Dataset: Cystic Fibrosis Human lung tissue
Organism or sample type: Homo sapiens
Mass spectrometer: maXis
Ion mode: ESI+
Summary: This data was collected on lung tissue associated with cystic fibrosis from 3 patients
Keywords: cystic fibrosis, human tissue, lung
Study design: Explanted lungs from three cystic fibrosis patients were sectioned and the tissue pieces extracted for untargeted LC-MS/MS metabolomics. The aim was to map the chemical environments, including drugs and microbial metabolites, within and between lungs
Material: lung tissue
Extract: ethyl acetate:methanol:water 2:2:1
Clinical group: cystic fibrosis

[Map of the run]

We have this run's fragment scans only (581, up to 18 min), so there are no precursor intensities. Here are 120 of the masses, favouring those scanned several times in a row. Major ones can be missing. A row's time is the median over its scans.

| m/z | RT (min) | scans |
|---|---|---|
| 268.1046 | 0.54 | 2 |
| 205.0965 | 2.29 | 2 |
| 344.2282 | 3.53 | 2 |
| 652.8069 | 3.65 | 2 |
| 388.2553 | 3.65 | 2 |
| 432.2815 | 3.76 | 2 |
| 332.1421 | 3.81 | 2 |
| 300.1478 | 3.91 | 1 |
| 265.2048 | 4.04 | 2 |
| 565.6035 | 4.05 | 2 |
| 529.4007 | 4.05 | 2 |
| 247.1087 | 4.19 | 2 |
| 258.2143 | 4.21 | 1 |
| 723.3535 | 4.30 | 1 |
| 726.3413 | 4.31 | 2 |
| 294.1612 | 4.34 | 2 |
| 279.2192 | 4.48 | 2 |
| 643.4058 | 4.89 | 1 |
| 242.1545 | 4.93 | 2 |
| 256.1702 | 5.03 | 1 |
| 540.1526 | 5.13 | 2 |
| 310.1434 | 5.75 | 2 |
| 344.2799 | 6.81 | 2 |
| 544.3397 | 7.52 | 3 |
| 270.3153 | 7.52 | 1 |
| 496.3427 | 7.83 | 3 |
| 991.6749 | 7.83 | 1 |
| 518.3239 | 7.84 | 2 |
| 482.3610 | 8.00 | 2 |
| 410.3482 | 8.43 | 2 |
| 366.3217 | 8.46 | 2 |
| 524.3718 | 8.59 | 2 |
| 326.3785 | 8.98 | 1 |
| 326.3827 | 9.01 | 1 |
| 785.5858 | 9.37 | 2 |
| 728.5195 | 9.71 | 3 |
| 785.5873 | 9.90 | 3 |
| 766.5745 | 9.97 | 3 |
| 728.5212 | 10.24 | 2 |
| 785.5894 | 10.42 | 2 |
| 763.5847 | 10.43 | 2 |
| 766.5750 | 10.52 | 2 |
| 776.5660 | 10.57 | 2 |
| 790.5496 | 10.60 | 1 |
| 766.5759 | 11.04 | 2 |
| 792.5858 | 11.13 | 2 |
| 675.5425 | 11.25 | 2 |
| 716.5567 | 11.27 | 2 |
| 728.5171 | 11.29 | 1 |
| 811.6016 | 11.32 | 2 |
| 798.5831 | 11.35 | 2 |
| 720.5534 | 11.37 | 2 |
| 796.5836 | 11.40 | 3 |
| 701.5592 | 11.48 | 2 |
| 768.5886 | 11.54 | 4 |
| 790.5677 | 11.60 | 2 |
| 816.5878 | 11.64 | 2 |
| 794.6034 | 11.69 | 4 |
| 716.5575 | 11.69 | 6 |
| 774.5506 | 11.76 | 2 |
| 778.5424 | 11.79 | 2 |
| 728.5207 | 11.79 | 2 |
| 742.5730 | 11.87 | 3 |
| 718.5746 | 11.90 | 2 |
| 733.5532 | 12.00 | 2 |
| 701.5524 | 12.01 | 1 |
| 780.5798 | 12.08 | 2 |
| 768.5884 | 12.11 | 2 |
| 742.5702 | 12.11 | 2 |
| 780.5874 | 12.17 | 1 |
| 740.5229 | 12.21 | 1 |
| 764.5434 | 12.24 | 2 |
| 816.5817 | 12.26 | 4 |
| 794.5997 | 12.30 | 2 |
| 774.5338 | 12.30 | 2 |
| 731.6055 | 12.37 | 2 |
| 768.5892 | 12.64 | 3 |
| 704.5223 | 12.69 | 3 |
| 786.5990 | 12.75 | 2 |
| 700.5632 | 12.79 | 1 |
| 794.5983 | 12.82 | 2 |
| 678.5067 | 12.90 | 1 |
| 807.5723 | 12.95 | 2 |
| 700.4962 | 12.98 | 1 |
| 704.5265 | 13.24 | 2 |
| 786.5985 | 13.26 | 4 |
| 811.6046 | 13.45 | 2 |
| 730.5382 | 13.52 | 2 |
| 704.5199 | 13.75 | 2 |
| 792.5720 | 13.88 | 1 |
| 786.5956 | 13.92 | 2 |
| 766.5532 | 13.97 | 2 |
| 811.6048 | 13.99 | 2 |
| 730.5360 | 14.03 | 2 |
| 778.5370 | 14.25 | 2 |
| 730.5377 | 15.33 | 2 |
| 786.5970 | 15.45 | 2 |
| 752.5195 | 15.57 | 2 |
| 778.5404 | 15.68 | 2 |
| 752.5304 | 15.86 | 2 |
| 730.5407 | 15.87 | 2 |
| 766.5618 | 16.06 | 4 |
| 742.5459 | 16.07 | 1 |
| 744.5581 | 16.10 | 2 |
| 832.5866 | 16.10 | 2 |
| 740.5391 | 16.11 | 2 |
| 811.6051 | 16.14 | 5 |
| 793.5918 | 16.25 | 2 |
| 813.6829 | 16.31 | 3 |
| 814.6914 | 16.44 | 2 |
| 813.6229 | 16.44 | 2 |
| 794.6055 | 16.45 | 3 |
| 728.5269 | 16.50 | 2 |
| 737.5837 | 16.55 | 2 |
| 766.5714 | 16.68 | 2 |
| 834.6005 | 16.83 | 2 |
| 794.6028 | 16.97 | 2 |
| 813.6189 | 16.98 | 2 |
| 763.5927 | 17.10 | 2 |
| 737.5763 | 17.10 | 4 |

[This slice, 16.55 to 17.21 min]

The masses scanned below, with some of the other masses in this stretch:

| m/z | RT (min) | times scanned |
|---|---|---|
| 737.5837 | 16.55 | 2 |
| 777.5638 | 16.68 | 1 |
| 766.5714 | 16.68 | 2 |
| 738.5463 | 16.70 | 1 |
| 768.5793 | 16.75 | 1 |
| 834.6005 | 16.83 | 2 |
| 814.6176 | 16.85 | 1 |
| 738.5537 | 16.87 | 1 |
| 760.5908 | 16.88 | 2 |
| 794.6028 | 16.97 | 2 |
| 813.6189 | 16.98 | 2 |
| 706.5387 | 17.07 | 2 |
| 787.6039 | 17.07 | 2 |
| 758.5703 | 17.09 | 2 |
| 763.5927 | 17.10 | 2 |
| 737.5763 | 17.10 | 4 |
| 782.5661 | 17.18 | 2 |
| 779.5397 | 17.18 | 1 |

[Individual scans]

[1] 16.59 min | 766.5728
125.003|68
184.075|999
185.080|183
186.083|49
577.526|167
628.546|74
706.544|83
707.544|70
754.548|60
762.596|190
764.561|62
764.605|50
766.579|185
Lipid: PC O-36:5 (C44H80NO7P, [M+H]+).
Peak assignments:
- 577.526 C34H74O4P+
- 707.544 C42H76O6P+
- 766.579 C44H81NO7P+ precursor

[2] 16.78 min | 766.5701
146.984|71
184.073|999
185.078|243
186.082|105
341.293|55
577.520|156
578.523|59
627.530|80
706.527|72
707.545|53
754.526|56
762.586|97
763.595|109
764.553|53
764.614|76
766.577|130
Best ion formula, uncertain: C44H81NO7P+. A better scan would help confirm this.
Peak assignments:
- 146.984 C4H4O4P+
- 577.520 C37H69O4+
- 707.545 C42H76O6P+
- 766.577 C44H81NO7P+ precursor

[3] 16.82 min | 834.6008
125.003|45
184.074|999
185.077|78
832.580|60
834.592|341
Fragments are those of a phosphatidylcholine. Mass fits PC 40:6, C48H84NO8P, as [M+H]+.

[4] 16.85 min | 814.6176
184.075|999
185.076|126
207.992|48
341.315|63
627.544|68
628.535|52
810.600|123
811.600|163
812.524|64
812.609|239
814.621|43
Best ion formula, uncertain: C45H86N2O8P+.

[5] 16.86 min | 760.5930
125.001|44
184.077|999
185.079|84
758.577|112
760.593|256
Likely formula C42H82NO8P ([M+H]+, ion C42H83NO8P+). Class: Glycerophospholipids.

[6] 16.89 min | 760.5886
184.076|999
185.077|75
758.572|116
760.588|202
phosphatidylcholine; PC 34:1; C42H82NO8P; [M+H]+.

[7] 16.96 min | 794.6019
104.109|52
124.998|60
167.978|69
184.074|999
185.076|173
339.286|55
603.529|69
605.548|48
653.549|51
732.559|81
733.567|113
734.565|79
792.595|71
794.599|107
[M+H]+ of PC O-38:5, C46H84NO7P.

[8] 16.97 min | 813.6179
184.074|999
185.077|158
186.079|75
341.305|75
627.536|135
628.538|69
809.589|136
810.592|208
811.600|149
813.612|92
Best ion formula, uncertain: C45H86N2O8P+. A better scan would help confirm this.

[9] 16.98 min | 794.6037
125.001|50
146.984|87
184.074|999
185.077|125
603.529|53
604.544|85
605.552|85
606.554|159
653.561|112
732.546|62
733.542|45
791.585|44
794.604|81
Probably PC O-38:5, C46H84NO7P, as [M+H]+.
Peak assignments:
- 146.984 C4H4O4P+
- 604.544 C35H75NO4P+
- 605.552 C39H73O4+
- 606.554 C35H77NO4P+
- 653.561 C40H78O4P+
- 794.604 C46H85NO7P+ precursor

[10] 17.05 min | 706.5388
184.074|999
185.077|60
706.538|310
phosphatidylcholine; PC 30:0; C38H76NO8P; [M+H]+.

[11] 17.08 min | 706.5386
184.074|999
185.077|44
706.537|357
Level 3: PC 30:0 | C38H76NO8P | [M+H]+.

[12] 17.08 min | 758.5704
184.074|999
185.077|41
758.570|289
phosphatidylcholine; PC 34:2; C42H80NO8P; [M+H]+.

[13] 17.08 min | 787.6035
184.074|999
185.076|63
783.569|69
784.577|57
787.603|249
Best ion formula, uncertain: C44H85NO8P+. What was isolated is the M+1 isotope of that ion.

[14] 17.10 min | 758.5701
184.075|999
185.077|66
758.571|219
phosphatidylcholine; PC 34:2; C42H80NO8P; [M+H]+. Sum composition; the individual chains are not resolved.

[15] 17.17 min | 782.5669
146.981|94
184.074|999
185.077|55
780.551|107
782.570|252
Best ion formula, uncertain: C44H81NO8P+. Class: Glycerophospholipids.

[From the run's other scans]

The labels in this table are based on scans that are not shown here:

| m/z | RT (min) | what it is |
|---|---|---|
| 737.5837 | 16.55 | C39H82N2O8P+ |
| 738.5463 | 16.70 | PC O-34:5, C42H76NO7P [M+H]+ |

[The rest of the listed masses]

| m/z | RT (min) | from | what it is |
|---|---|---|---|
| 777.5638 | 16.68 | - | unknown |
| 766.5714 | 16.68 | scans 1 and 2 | PC O-36:5, C44H80NO7P [M+H]+ |
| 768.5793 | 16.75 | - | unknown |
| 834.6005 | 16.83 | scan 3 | PC 40:6, C48H84NO8P [M+H]+ |
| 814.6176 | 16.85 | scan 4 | perhaps an isotope peak of C45H86N2O8P+ |
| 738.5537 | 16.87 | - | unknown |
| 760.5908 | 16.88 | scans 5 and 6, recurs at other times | PC 34:1, C42H82NO8P [M+H]+ (perhaps background, or a peak's tail) |
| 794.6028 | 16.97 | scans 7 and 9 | PC O-38:5, C46H84NO7P [M+H]+ |
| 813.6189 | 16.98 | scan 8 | tentatively C45H86N2O8P+ |
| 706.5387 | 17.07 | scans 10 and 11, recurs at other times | PC 30:0, C38H76NO8P [M+H]+ (perhaps background, or a peak's tail) |
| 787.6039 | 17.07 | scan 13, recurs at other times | perhaps an isotope peak of C44H85NO8P+ (perhaps background, or a peak's tail) |
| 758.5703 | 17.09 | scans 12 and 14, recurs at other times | PC 34:2, C42H80NO8P [M+H]+ (perhaps background, or a peak's tail) |
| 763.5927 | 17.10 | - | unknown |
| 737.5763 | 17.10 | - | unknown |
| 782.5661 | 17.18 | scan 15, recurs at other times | tentatively C44H81NO8P+ (perhaps background, or a peak's tail) |
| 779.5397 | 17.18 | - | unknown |